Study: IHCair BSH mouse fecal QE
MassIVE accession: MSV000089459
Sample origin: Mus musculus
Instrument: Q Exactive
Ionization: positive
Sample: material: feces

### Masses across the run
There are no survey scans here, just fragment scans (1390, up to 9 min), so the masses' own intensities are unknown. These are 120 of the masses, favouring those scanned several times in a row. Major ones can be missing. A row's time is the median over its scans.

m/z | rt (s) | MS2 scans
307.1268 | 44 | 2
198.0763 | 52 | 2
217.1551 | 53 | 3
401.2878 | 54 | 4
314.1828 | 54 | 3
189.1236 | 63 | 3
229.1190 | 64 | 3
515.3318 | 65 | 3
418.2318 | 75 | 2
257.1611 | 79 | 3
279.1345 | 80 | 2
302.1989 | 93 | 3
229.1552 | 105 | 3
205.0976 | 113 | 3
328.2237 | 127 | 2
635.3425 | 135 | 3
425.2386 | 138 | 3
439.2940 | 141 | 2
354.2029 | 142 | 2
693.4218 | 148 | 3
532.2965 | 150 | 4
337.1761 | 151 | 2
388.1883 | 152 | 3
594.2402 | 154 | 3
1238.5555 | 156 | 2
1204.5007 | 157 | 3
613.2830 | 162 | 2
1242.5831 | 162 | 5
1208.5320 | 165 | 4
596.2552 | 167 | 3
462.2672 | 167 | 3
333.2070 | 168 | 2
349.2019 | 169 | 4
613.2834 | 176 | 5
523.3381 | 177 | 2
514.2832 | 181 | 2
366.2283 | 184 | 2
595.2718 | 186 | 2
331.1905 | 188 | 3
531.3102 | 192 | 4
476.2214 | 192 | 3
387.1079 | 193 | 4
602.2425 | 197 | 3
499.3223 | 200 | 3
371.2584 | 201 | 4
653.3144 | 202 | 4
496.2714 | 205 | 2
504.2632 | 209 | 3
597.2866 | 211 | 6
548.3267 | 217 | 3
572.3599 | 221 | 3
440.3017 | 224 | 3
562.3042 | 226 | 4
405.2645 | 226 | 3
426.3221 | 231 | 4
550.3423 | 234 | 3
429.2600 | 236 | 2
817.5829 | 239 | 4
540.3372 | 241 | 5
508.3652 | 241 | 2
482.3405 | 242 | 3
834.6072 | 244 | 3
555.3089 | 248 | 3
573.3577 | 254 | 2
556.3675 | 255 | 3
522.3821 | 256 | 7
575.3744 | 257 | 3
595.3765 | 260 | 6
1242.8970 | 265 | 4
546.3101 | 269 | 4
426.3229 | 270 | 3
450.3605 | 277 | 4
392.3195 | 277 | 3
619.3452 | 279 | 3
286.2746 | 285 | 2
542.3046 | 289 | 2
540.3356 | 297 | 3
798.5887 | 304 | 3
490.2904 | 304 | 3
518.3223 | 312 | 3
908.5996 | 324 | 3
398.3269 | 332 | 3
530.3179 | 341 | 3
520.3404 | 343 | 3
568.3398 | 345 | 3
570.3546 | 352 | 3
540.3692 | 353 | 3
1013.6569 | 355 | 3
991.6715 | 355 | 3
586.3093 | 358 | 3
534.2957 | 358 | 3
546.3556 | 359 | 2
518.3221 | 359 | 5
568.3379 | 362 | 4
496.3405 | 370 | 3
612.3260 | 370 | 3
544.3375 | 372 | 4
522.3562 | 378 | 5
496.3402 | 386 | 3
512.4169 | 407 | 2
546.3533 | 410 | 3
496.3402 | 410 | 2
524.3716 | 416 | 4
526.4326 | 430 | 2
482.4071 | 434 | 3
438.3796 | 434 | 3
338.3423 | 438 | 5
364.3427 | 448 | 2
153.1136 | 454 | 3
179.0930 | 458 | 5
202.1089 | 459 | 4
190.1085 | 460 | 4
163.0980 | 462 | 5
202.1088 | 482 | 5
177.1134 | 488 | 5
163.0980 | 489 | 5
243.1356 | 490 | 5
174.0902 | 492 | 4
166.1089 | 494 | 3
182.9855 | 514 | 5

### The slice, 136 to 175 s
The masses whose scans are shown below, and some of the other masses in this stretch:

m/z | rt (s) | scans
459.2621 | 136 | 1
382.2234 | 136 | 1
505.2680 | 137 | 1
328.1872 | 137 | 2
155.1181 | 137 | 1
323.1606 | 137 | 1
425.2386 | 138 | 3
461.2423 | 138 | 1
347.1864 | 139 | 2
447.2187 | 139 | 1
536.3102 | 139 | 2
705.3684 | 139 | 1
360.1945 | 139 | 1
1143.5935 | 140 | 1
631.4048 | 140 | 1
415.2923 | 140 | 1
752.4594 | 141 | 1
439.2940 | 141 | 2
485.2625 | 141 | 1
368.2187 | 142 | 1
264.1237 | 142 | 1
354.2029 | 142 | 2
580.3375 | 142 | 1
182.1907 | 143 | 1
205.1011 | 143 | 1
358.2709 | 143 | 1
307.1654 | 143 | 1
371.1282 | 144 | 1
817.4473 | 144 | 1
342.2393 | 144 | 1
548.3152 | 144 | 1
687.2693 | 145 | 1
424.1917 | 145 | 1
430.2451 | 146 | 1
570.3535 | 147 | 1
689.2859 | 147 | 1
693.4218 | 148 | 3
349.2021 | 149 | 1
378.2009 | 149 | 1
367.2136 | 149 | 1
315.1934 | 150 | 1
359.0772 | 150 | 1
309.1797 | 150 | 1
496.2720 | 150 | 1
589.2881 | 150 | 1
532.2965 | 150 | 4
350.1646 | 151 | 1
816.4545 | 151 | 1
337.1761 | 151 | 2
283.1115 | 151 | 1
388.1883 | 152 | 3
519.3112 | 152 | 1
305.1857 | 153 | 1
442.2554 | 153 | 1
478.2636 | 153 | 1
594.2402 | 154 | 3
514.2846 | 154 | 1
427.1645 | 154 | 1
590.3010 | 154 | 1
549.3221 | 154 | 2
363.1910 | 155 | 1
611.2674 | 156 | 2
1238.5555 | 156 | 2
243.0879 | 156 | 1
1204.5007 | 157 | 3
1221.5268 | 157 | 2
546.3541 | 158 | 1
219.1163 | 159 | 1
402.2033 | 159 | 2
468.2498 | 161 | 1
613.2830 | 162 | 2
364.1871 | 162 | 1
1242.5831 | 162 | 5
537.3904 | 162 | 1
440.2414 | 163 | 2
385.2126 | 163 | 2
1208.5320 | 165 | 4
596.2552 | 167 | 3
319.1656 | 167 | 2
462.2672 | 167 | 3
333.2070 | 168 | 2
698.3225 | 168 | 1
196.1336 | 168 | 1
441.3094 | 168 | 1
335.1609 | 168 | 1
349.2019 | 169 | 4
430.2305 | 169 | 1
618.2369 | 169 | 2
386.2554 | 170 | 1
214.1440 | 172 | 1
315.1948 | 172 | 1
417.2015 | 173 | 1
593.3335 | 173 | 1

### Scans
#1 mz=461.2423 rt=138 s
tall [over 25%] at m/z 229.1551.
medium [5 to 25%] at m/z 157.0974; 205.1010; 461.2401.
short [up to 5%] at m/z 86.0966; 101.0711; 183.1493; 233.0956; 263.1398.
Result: Composition C20H37N4O6S+; not identified further. Class: Carboxylic acids and derivatives.
Peaks:
- 157.0974 C7H13N2O2+
- 229.1551 C11H21N2O3+
- 461.2401 C20H37N4O6S+ precursor

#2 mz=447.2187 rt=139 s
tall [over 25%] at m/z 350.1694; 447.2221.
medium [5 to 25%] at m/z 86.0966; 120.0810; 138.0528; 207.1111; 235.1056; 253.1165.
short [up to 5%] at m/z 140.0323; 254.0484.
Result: C20H32N4NaO6+; most likely C20H32N4O6 as [M+Na]+. No structure assigned. Class: Polypeptides.
Peaks:
- 86.0966 C5H12N+
- 120.0810 C8H10N+
- 138.0528 C5H9NNaO2+
- 140.0323 C4H7NNaO3+
- 207.1111 C9H16N2NaO2+
- 235.1056 C10H16N2NaO3+
- 253.1165 C10H18N2NaO4+
- 350.1694 C15H25N3NaO5+ (C5H7NO lost)
- 447.2221 C20H32N4NaO6+ precursor

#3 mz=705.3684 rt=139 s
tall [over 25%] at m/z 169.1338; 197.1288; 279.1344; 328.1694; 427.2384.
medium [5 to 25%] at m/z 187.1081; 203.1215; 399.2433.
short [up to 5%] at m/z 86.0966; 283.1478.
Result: C34H53N6O8S+; most likely C34H52N6O8S as [M+H]+. No structure assigned. Class: Polypeptides.
Peaks:
- 86.0966 C5H12N+
- 169.1338 C9H17N2O+
- 187.1081 C8H15N2O3+
- 197.1288 C10H17N2O2+
- 203.1215 C9H19N2OS+
Possible structures for C34H52N6O8S [M+H]+ (probability):
- CSCCC(NC(=O)C(NC(=O)C1CCCN1)C(C)C)C(=O)NC(C(=O)N1CCCC1C(=O)NC(Cc1ccc(O)cc1)C(=O)O)C(C)C (in silico) 0.11
- other 0.89

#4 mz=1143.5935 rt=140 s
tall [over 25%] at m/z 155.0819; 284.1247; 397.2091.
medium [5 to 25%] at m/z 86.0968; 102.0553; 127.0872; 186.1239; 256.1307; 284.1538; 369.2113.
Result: Low-mass fragments fit 155.0819 C7H11N2O2+, 127.0872 C6H11N2O+, 102.0553 C4H8NO2+, 86.0968 C5H12N+. Often a marker: 86.0968 (leucine or isoleucine immonium); isomers are possible. Formula: undetermined. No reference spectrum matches.

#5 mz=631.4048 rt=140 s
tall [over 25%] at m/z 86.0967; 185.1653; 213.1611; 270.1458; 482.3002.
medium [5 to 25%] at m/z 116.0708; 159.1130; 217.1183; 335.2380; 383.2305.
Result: Low-mass fragments fit 159.1130 C7H15N2O2+, 116.0708 C5H10NO2+, 86.0967 C5H12N+. Often a marker: 86.0967 (leucine or isoleucine immonium); isomers are possible. Formula: undetermined. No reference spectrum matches.

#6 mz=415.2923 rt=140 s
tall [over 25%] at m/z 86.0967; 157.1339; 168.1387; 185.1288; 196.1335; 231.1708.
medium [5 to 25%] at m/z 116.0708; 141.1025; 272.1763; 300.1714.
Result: C20H39N4O5+; most likely C20H38N4O5 as [M+H]+. No structure assigned. Class: Polypeptides.
Peaks:
- 86.0967 C5H12N+
- 116.0708 C5H10NO2+
- 141.1025 C7H13N2O+
- 157.1339 C8H17N2O+
- 168.1387 C10H18NO+
- 185.1288 C9H17N2O2+
- 196.1335 C11H18NO2+
- 231.1708 C11H23N2O3+
- 272.1763 C18H24O2+•

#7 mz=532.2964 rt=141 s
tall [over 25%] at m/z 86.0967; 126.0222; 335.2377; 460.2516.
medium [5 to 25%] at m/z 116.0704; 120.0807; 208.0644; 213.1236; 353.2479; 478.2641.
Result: C26H46NO8S+; most likely C26H45NO8S as [M+H]+. No structure assigned. Class: Steroids and steroid derivatives.
Peaks:
- 86.0967 C5H12N+
- 116.0704 C5H10NO2+
- 120.0807 C8H10N+
- 126.0222 C2H8NO3S+
- 208.0644 C7H14NO4S+
- 335.2377 C24H31O+
- 353.2479 C24H33O2+
- 460.2516 C26H38NO4S+
- 478.2641 C26H40NO5S+ (3 H2O lost)
Possible structures for C26H45NO8S [M+H]+ (probability):
- CC(CCC(=O)NCCS(=O)(=O)O)C1CCC2(O)C3C(O)CC4CC(O)CC(O)C4(C)C3CCC12C 0.04
- CC(CCC(=O)NCCS(=O)(=O)O)C1CCC2C3C(O)C(O)C4CC(O)CCC4(C)C3CC(O)C12C (in silico) 0.03
- CC(CCC(=O)NCCS(=O)(=O)O)C1C(O)CC2C3C(O)C(O)C4CC(O)CCC4(C)C3CCC21C (in silico) 0.03
- other 0.90

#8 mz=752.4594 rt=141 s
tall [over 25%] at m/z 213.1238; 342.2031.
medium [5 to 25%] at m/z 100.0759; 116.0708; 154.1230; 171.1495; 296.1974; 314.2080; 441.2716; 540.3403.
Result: Ion formula probably C36H62N7O10+. Another ion of the same compound would help confirm this.
Peaks:
- 100.0759 C5H10NO+
- 116.0708 C5H10NO2+
- 154.1230 C9H16NO+
- 171.1495 C9H19N2O+
- 213.1238 C10H17N2O3+
- 296.1974 C15H26N3O3+
- 540.3403 C26H46N5O7+

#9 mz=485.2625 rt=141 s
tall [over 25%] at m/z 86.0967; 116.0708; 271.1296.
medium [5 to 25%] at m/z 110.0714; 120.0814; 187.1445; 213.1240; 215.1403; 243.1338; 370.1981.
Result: Low-mass fragments fit 120.0814 C8H10N+, 116.0708 C5H10NO2+, 110.0714 C5H8N3+, 86.0967 C5H12N+. Often a marker: 86.0967 (leucine or isoleucine immonium); isomers are possible. Formula: undetermined. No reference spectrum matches.

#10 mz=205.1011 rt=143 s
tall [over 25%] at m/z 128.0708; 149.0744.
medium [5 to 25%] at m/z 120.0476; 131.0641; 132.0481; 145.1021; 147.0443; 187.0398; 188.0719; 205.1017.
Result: C8H17N2O2S+; most likely C8H16N2O2S as [M+H]+. No structure assigned. Class: Carboxylic acids and derivatives. This scan alone may not settle the call.
Peaks:
- 120.0476 C4H10NOS+ (C4H7NO lost)
- 128.0708 C6H10NO2+ (C2H7NS lost)
- 131.0641 C5H11N2S+ (C3H6O2 lost)
- 132.0481 C5H10NOS+ (C3H7NO lost)
- 149.0744 C5H13N2OS+ (C3H4O lost)
- 205.1017 C8H17N2O2S+ precursor

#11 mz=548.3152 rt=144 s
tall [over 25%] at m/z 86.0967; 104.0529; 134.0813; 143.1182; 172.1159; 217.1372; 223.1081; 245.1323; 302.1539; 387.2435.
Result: Low-mass fragments fit 143.1182 C7H15N2O+, 134.0813 C5H12NO3+, 86.0967 C5H12N+. Often a marker: 86.0967 (leucine or isoleucine immonium); isomers are possible. Tentative formulas, best first: C29H46N3O5S+, score 0.29. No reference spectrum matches.

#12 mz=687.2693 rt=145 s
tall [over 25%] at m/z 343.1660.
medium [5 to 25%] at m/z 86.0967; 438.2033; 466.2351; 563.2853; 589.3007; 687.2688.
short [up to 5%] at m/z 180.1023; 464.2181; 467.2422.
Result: Low-mass fragments fit 86.0967 C5H12N+. Tentative formulas, best first: C33H43N4O10S+, score 0.10. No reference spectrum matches.

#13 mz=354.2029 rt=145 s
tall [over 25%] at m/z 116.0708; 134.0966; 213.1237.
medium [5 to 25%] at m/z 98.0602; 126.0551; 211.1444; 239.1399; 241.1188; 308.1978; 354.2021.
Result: C17H28N3O5+; most likely C17H27N3O5 as [M+H]+. No structure assigned. Class: Carboxylic acids and derivatives. This scan alone may not settle the call.
Peaks:
- 98.0602 C5H8NO+
- 116.0708 C5H10NO2+
- 126.0551 C6H8NO2+
- 134.0966 C9H12N+
- 211.1444 C11H19N2O2+
- 213.1237 C10H17N2O3+
- 239.1399 C12H19N2O3+
- 241.1188 C11H17N2O4+
- 308.1978 C16H26N3O3+ (CH2O2 lost)
- 354.2021 C17H28N3O5+ precursor
Possible structures for C17H27N3O5 [M+H]+ (probability):
- CCC(C)C(NC(=O)C1CCCN1C=O)C(=O)N1CCCC1C(=O)O (in silico) 0.10
- CC(C)CC(NC(=O)C1CCCN1C=O)C(=O)N1CCCC1C(=O)O (in silico) 0.05
- other 0.85

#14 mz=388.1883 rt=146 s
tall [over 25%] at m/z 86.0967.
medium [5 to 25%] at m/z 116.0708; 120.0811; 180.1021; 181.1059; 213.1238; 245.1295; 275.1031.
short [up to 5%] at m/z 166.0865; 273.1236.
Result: C20H26N3O5+; most likely C20H25N3O5 as [M+H]+. No structure assigned. Class: Carboxylic acids and derivatives. This scan alone may not settle the call.
Peaks:
- 86.0967 C5H12N+
- 116.0708 C5H10NO2+
- 120.0811 C8H10N+
- 166.0865 C9H12NO2+
- 180.1021 C10H14NO2+
- 213.1238 C10H17N2O3+
- 245.1295 C14H17N2O2+
- 273.1236 C15H17N2O3+
- 275.1031 C14H15N2O4+
Possible structures for C20H25N3O5 [M+H]+ (probability):
- O=CN1CCCC1C(=O)NC(Cc1ccccc1)C(=O)N1CCCC1C(=O)O (in silico) 0.16
- other 0.84

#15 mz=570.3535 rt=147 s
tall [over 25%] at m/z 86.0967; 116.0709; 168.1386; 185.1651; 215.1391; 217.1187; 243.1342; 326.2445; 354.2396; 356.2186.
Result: Low-mass fragments fit 168.1386 C10H18NO+, 116.0709 C5H10NO2+, 86.0967 C5H12N+. Often a marker: 86.0967 (leucine or isoleucine immonium); isomers are possible. Tentative formulas, best first: C32H48N3O6+, score 0.35. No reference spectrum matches.

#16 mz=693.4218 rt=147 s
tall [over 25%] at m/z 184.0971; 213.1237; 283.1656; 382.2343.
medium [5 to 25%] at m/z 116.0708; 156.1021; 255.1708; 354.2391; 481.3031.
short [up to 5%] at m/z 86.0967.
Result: C34H57N6O9+; most likely C34H56N6O9 as [M+H]+. No structure assigned.
Peaks:
- 116.0708 C5H10NO2+
- 156.1021 C8H14NO2+
- 184.0971 C9H14NO3+
- 213.1237 C10H17N2O3+
- 255.1708 C13H23N2O3+
- 354.2391 C18H32N3O4+
- 382.2343 C19H32N3O5+
- 481.3031 C24H41N4O6+
Possible structures for C34H56N6O9 [M+H]+ (probability):
- CC(O)CC(=O)N1CCCC1C(=O)NC(C(=O)NC(C(=O)NC(C(=O)N1CCCC1C(=O)N1CCCC1C(=O)O)C(C)C)C(C)C)C(C)C (in silico) 0.18
- other 0.82

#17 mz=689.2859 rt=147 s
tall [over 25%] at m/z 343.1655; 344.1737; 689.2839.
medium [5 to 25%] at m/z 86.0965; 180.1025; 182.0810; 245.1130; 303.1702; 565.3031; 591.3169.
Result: Low-mass fragments fit 86.0965 C5H12N+. Formula: undetermined. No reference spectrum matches.

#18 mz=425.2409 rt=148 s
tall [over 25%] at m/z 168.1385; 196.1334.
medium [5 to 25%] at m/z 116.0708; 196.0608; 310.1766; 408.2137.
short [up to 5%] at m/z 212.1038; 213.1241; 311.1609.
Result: C20H33N4O6+; most likely C20H32N4O6 as [M+H]+. No structure assigned.
Peaks:
- 116.0708 C5H10NO2+
- 168.1385 C10H18NO+
- 196.0608 C9H10NO4+
- 196.1334 C11H18NO2+
- 310.1766 C15H24N3O4+
- 408.2137 C20H30N3O6+ (NH3 lost)

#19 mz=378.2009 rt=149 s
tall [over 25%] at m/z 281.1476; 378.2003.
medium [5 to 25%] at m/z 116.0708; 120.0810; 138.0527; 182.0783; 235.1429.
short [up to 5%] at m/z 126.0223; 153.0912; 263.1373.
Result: C17H29N3NaO5+; most likely C17H29N3O5 as [M+Na]+. No structure assigned. Class: Carboxylic acids and derivatives. This scan alone may not settle the call.
Peaks:
- 116.0708 C5H10NO2+
- 120.0810 C8H10N+
- 138.0527 C5H9NNaO2+
- 153.0912 C9H13O2+
- 235.1429 C11H20N2NaO2+
- 263.1373 C12H20N2NaO3+
- 281.1476 C12H22N2NaO4+ (C5H7NO lost)
- 378.2003 C17H29N3NaO5+ precursor

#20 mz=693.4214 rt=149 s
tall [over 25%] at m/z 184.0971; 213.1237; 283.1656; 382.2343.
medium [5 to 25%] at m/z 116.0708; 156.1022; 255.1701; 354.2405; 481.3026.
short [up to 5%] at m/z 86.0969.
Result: C34H57N6O9+; most likely C34H56N6O9 as [M+H]+. No structure assigned.
Peaks:
- 116.0708 C5H10NO2+
- 156.1022 C8H14NO2+
- 184.0971 C9H14NO3+
- 213.1237 C10H17N2O3+
- 255.1701 C13H23N2O3+
- 382.2343 C19H32N3O5+
- 481.3026 C24H41N4O6+
Possible structures for C34H56N6O9 [M+H]+ (probability):
- CC(O)CC(=O)N1CCCC1C(=O)NC(C(=O)NC(C(=O)NC(C(=O)N1CCCC1C(=O)N1CCCC1C(=O)O)C(C)C)C(C)C)C(C)C (in silico) 0.18
- other 0.82

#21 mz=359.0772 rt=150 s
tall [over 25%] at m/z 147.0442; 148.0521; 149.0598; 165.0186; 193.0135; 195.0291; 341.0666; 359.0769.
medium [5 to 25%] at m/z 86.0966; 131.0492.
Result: Neutral losses: H2O to 341.0666. Low-mass fragments fit 86.0966 C5H12N+. Often a marker: 86.0966 (leucine or isoleucine immonium); isomers are possible. Tentative formulas, best first: C10H21N2O8P2+, score 0.10. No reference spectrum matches.

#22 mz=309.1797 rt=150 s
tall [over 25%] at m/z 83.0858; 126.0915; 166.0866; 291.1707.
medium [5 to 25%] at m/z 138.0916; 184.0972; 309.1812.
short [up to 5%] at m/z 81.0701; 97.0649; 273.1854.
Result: Ion formula probably C16H25N2O4+. Another ion of the same compound would help confirm this.
Peaks:
- 83.0858 C6H11+
- 126.0915 C7H12NO+
- 138.0916 C8H12NO+
- 166.0866 C9H12NO2+
- 184.0972 C9H14NO3+
- 291.1707 C16H23N2O3+ (H2O lost)
- 309.1812 C16H25N2O4+ precursor

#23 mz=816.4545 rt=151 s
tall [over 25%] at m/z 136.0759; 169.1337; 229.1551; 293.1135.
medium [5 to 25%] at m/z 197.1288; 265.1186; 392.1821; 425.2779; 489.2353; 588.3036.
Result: C40H62N7O11+; most likely C40H61N7O11 as [M+H]+. No structure assigned. This scan alone may not settle the call.
Peaks:
- 136.0759 C8H10NO+
- 169.1337 C9H17N2O+
- 197.1288 C10H17N2O2+
- 229.1551 C11H21N2O3+
- 265.1186 C13H17N2O4+
- 588.3036 C29H42N5O8+

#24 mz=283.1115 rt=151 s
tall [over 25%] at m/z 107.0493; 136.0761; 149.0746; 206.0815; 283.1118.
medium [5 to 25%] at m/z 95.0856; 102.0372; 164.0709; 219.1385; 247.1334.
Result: Low-mass fragments fit 136.0761 C8H10NO+, 107.0493 C7H7O+, 95.0856 C7H11+. Often a marker: 136.0761 (tyrosine immonium); isomers are possible. Tentative formulas, best first: C13H19N2O3S+, score 0.32. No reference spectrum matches.

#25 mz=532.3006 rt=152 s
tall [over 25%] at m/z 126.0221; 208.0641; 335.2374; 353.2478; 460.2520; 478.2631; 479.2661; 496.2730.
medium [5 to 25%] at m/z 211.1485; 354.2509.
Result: Formula: undetermined. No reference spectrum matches.

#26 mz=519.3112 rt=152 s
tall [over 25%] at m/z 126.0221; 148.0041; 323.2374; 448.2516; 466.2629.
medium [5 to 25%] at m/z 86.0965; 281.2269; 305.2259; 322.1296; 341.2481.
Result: C25H47N2O7S+; most likely C25H43NO7S as [M+NH4]+. No structure assigned.
Peaks:
- 86.0965 C5H12N+
- 126.0221 C2H8NO3S+
- 281.2269 C21H29+
- 341.2481 C23H33O2+
- 448.2516 C25H38NO4S+
- 466.2629 C25H40NO5S+ (2 H2O + NH3 lost)
Possible structures for C25H43NO7S [M+NH4]+ (probability):
- CC(CC(=O)NCCS(=O)(=O)O)C1CCC2C3C(O)C(O)C4CC(O)CCC4(C)C3CCC12C (in silico) 0.16
- CC(CC(=O)NCCS(=O)(=O)O)C1CCC2C3C(O)CC4CC(O)CCC4(C)C3CC(O)C12C 0.03
- other 0.81

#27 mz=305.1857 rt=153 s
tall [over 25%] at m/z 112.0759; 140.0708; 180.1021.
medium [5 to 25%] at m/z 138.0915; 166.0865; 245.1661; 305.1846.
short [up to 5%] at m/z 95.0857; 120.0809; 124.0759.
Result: Ion formula probably C17H25N2O3+.
Peaks:
- 112.0759 C6H10NO+
- 124.0759 C7H10NO+
- 138.0915 C8H12NO+
- 140.0708 C7H10NO2+
- 166.0865 C9H12NO2+
- 180.1021 C10H14NO2+
- 245.1661 C15H21N2O+ (C2H4O2 lost)
- 305.1846 C17H25N2O3+ precursor

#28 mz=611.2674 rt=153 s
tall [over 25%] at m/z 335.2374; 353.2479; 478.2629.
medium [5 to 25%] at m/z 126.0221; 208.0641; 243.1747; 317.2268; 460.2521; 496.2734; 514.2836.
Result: C26H47N2O10S2+; most likely C26H43NO10S2 as [M+NH4]+. No structure assigned.

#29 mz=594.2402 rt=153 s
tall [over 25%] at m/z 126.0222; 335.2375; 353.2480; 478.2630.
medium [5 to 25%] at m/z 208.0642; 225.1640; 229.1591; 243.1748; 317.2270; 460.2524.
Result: Elutes with scan 28, and together they fit one molecule, C26H43NO10S2, as [M+NH4]+ there and [M+H]+ here. So this ion is probably C26H44NO10S2+.
Peaks:
- 126.0222 C2H8NO3S+
- 208.0642 C7H14NO4S+
- 225.1640 C17H21+
- 229.1591 C16H21O+
- 243.1748 C17H23O+
- 317.2270 C24H29+
- 335.2375 C24H31O+
- 353.2480 C24H33O2+
- 478.2630 C22H40NO10+
Possible structures for C26H43NO10S2 [M+H]+ (probability):
- CC(CCC(=O)NCCS(=O)(=O)O)C1CCC2C3C(OS(=O)(=O)O)CC4CC(=O)CCC4(C)C3CC(O)C12C (in silico) 0.08
- CC(CCC(=O)NCCS(=O)(=O)O)C1CCC2C3C(O)C=C4CC(OS(=O)(=O)O)CCC4(C)C3CC(O)C12C 0.07
- CC(CCC(=O)NCCS(=O)(=O)O)C1CCC2C3C(O)CC4CC(=O)CCC4(C)C3CC(OS(=O)(=O)O)C12C (in silico) 0.06
- other 0.79

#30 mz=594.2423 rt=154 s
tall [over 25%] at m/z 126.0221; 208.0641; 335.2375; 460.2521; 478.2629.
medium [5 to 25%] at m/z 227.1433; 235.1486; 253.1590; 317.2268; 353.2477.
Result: Elutes with scan 28, and together they fit one molecule, C26H43NO10S2, as [M+NH4]+ there and [M+H]+ here. The ion is then C26H44NO10S2+.
Peaks:
- 126.0221 C2H8NO3S+
- 208.0641 C7H14NO4S+
- 227.1433 C16H19O+
- 235.1486 C18H19+
- 253.1590 C18H21O+
- 317.2268 C24H29+
- 335.2375 C24H31O+
- 353.2477 C24H33O2+
Possible structures for C26H43NO10S2 [M+H]+ (probability):
- CC(CCC(=O)NCCS(=O)(=O)O)C1CCC2C3C(OS(=O)(=O)O)CC4CC(=O)CCC4(C)C3CC(O)C12C (in silico) 0.10
- CC(CCC(=O)NCCS(=O)(=O)O)C1CCC2C3C(=O)CC4CC(OS(=O)(=O)O)CCC4(C)C3CC(O)C12C (in silico) 0.04
- CC(CCC(=O)NCCS(=O)(=O)O)C1CCC2C3C(O)CC4CC(=O)CCC4(C)C3CC(OS(=O)(=O)O)C12C (in silico) 0.03
- other 0.83

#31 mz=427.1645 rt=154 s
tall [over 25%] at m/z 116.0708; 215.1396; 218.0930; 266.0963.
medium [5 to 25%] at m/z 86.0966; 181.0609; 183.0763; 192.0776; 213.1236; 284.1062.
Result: Low-mass fragments fit 116.0708 C5H10NO2+, 86.0966 C5H12N+. Tentative formulas, best first: C18H27N4O6S+, score 0.20. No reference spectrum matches.

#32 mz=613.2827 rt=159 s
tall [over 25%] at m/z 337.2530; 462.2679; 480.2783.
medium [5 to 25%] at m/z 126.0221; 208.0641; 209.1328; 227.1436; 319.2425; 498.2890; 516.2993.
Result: Composition C26H49N2O10S2+; not identified further.

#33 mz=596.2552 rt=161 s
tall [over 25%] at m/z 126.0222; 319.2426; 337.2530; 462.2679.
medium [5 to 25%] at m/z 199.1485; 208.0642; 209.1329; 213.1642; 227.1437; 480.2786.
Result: Composition C26H46NO10S2+; not identified further.
Peaks:
- 126.0222 C2H8NO3S+
- 199.1485 C15H19+
- 208.0642 C7H14NO4S+
- 209.1329 C16H17+
- 213.1642 C16H21+
- 227.1437 C16H19O+
- 319.2426 C24H31+
- 337.2530 C24H33O+

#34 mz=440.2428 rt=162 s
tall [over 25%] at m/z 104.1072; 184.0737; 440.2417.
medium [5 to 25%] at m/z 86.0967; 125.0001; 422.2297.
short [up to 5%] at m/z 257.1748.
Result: Tentatively the lipid PC 11:0 (C19H38NO8P, [M+H]+).
Peaks:
- 86.0967 C5H12N+
- 104.1072 C5H14NO+
- 125.0001 C2H6O4P+
- 184.0737 C5H15NO4P+
- 422.2297 C19H37NO7P+ (H2O lost)
- 440.2417 C19H39NO8P+ precursor

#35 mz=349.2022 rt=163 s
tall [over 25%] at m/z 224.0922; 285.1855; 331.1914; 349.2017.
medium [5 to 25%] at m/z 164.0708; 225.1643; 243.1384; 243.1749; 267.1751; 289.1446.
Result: C20H29O5+; most likely C20H28O5 as [M+H]+. No structure assigned.
Peaks:
- 225.1643 C17H21+
- 243.1384 C16H19O2+
- 243.1749 C17H23O+
- 267.1751 C19H23O+
- 285.1855 C19H25O2+ (CH2O2 + H2O lost)
- 289.1446 C17H21O4+ (C3H8O lost)
- 331.1914 C20H27O4+ (H2O lost)
- 349.2017 C20H29O5+ precursor

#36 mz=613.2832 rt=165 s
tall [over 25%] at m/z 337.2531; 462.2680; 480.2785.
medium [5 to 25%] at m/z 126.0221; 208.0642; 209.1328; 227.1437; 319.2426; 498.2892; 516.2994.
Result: Composition C26H49N2O10S2+; not identified further.

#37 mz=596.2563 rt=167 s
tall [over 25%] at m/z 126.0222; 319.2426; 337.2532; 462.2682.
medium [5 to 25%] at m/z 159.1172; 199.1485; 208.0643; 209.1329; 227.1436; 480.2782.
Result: Tentatively 3-Sulfocholyltaurine, CC(CCC(=O)NCCS(=O)(=O)O)C1CCC2C3C(O)CC4CC(OS(=O)(=O)O)CCC4(C)C3CC(O)C12C or a related isomer (C26H45NO10S2, [M+H]+). Class: Steroids and steroid derivatives.
Peaks:
- 126.0222 C2H8NO3S+
- 159.1172 C12H15+
- 199.1485 C15H19+
- 208.0643 C7H14NO4S+
- 209.1329 C16H17+
- 227.1436 C16H19O+
- 319.2426 C24H31+
- 337.2532 C24H33O+
- 462.2682 C22H40NO9+
Possible structures for C26H45NO10S2 [M+H]+ (probability):
- 3-Sulfocholyltaurine, CC(CCC(=O)NCCS(=O)(=O)O)C1CCC2C3C(O)CC4CC(OS(=O)(=O)O)CCC4(C)C3CC(O)C12C 0.31
- CC(CCC(=O)NCCS(=O)(=O)O)C1CCC2C3C(OS(=O)(=O)O)CC4CC(O)CCC4(C)C3CC(O)C12C 0.12
- CC(CCC(=O)NCCS(=O)(=O)O)C1CCC2C3C(OS(=O)(=O)O)C(O)C4CC(O)CCC4(C)C3CCC12C 0.04
- other 0.53

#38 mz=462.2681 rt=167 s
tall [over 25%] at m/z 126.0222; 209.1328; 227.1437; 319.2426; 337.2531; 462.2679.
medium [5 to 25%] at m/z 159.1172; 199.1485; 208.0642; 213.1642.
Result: Ion formula probably C26H40NO4S+.
Peaks:
- 126.0222 C2H8NO3S+
- 159.1172 C12H15+
- 199.1485 C15H19+
- 208.0642 C7H14NO4S+
- 209.1328 C16H17+
- 213.1642 C16H21+
- 227.1437 C16H19O+
- 319.2426 C24H31+
- 337.2531 C24H33O+
- 462.2679 C26H40NO4S+ precursor

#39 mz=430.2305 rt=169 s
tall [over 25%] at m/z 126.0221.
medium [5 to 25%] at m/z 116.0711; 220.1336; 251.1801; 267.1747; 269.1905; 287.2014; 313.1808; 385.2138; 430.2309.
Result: Low-mass fragments fit 116.0711 C5H10NO2+. Tentative formulas, best first: C24H30F2N3O2+, score 0.18. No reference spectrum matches.

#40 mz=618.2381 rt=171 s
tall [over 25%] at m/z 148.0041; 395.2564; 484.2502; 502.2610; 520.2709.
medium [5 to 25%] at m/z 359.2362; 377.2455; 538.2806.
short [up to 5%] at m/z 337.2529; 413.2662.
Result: Elutes with scan 37, and together they fit one molecule, C26H45NO10S2, as [M+H]+ there and [M+Na]+ here. Tentatively 3-Sulfocholyltaurine, CC(CCC(=O)NCCS(=O)(=O)O)C1CCC2C3C(O)CC4CC(OS(=O)(=O)O)CCC4(C)C3CC(O)C12C or a related isomer (C26H45NO10S2, [M+Na]+). Class: Steroids and steroid derivatives.
Peaks:
- 413.2662 C24H38NaO4+
- 520.2709 C26H43NNaO6S+ (H2O4S lost)
- 538.2806 C26H45NNaO7S+ (SO3 lost)
Possible structures for C26H45NO10S2 [M+Na]+ (probability):
- 3-Sulfocholyltaurine, CC(CCC(=O)NCCS(=O)(=O)O)C1CCC2C3C(O)CC4CC(OS(=O)(=O)O)CCC4(C)C3CC(O)C12C 0.14
- CC(CCC(=O)NCCS(=O)(=O)O)C1CCC2C3C(OS(=O)(=O)O)CC4CC(O)CCC4(C)C3CC(O)C12C 0.09
- CC(CCC(=O)NCCS(=O)(=O)O)C1CCC2C3C(OS(=O)(=O)O)C(O)C4CC(O)CCC4(C)C3CCC12C 0.07
- other 0.70

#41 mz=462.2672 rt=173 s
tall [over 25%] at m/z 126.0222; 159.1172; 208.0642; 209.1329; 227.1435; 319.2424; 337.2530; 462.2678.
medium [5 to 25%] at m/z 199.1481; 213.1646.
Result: Ion formula probably C26H40NO4S+. Possibly formed in the source.
Peaks:
- 126.0222 C2H8NO3S+
- 159.1172 C12H15+
- 199.1481 C15H19+
- 208.0642 C7H14NO4S+
- 209.1329 C16H17+
- 213.1646 C16H21+
- 227.1435 C16H19O+
- 319.2424 C24H31+
- 337.2530 C24H33O+
- 462.2678 C26H40NO4S+ precursor

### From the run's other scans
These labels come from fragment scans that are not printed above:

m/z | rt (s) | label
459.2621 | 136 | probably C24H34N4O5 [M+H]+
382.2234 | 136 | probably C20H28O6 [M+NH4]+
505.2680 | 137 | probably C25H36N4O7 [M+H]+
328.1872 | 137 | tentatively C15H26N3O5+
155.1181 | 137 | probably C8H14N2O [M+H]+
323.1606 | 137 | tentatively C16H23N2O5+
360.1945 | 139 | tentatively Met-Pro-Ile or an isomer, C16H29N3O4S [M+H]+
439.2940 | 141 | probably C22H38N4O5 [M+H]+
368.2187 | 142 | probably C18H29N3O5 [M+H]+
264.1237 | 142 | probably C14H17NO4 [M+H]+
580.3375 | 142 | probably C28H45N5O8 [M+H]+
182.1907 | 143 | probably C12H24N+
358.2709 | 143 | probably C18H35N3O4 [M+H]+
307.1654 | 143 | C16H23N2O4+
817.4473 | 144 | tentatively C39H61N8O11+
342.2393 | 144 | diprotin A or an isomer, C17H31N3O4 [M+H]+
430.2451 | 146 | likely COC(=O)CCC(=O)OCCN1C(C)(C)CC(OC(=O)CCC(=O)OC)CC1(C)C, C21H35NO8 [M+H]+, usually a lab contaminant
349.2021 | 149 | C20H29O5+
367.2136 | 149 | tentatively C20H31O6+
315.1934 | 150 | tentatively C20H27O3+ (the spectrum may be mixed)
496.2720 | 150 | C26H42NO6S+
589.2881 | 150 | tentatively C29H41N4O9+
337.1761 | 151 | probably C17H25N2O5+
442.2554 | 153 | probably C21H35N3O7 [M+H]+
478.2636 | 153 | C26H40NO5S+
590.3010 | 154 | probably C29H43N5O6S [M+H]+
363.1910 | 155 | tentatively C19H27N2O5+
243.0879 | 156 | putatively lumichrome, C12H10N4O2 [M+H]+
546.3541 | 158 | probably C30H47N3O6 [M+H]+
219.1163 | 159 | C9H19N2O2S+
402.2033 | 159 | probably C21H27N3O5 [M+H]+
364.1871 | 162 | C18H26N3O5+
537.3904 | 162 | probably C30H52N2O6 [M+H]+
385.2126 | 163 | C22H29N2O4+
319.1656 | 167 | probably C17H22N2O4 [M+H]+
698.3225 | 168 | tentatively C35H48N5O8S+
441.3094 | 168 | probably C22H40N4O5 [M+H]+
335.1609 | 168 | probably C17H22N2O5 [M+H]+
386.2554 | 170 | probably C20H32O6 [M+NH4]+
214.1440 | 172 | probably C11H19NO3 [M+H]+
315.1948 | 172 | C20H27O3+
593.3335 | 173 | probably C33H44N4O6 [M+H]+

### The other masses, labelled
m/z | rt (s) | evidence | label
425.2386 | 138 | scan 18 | probably C20H32N4O6 [M+H]+
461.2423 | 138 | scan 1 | C20H37N4O6S+
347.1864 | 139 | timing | probably [M+H-H2O]+ of the molecule that gives 382.2234 (C20H28O6)
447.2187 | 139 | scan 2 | probably C20H32N4O6 [M+Na]+
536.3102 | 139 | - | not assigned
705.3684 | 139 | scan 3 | probably C34H52N6O8S [M+H]+
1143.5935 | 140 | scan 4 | not assigned
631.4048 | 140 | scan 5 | not assigned
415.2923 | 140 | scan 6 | probably C20H38N4O5 [M+H]+
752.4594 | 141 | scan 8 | tentatively C36H62N7O10+
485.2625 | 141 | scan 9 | not assigned
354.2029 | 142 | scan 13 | probably C17H27N3O5 [M+H]+
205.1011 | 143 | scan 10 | probably C8H16N2O2S [M+H]+
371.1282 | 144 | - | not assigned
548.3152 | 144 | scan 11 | not assigned
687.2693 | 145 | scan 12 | not assigned
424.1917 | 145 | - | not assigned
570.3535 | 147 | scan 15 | not assigned
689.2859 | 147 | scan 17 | not assigned
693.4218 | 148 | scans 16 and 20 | probably C34H56N6O9 [M+H]+
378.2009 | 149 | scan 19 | probably C17H29N3O5 [M+Na]+
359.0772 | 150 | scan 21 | not assigned
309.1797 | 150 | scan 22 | tentatively C16H25N2O4+
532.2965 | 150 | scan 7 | probably C26H45NO8S [M+H]+
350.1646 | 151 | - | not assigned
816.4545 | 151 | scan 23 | probably C40H61N7O11 [M+H]+
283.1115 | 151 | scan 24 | not assigned
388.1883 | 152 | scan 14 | probably C20H25N3O5 [M+H]+
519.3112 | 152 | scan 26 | probably C25H43NO7S [M+NH4]+
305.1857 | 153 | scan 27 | tentatively C17H25N2O3+
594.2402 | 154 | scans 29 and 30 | probably C26H43NO10S2 [M+H]+
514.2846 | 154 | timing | probably [M+H-H2O]+ of the molecule that gives 532.2965 (C26H45NO8S)
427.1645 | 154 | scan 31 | not assigned
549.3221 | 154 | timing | probably [M+NH4]+ of the molecule that gives 532.2965 (C26H45NO8S)
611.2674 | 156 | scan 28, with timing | probably [M+NH4]+ of the molecule that gives 594.2402 (C26H43NO10S2)
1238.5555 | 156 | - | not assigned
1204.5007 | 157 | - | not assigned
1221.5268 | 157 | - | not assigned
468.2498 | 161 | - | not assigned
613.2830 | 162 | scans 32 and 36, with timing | probably [M+NH4]+ of the molecule that gives 596.2552 (tentatively 3-Sulfocholyltaurine or an isomer)
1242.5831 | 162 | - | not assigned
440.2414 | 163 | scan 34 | tentatively PC 11:0, C19H38NO8P [M+H]+
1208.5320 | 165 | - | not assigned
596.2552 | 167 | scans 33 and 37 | tentatively 3-Sulfocholyltaurine or an isomer, C26H45NO10S2 [M+H]+
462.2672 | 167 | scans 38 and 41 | tentatively C26H40NO4S+
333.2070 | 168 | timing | probably [M+H-2H2O]+ of the molecule that gives 386.2554 (C20H32O6)
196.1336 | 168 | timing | probably [M+H-H2O]+ of the molecule that gives 214.1440 (C11H19NO3)
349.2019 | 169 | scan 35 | probably C20H28O5 [M+H]+
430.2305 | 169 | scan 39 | not assigned
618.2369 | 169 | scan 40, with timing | probably [M+Na]+ of the molecule that gives 596.2552 (tentatively 3-Sulfocholyltaurine or an isomer)
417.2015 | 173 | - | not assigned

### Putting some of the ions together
- At 136 s, 2 masses probably come from one molecule, C20H28O6: 382.2234 [M+NH4]+ and 347.1864 [M+H-H2O]+.
- At 150 s, 3 masses probably come from one molecule, C26H45NO8S: 532.2965 [M+H]+, 549.3221 [M+NH4]+ and 514.2846 [M+H-H2O]+.
- At 154 s, 2 masses probably come from one molecule, C26H43NO10S2: 594.2402 [M+H]+ and 611.2674 [M+NH4]+.
- At 167 s, 3 masses probably come from one molecule, tentatively 3-Sulfocholyltaurine or an isomer (C26H45NO10S2): 596.2552 [M+H]+, 618.2369 [M+Na]+ and 613.2830 [M+NH4]+.
- At 170 s, 2 masses probably come from one molecule, C20H32O6: 386.2554 [M+NH4]+ and 333.2070 [M+H-2H2O]+.
- At 172 s, 2 masses probably come from one molecule, C11H19NO3: 214.1440 [M+H]+ and 196.1336 [M+H-H2O]+.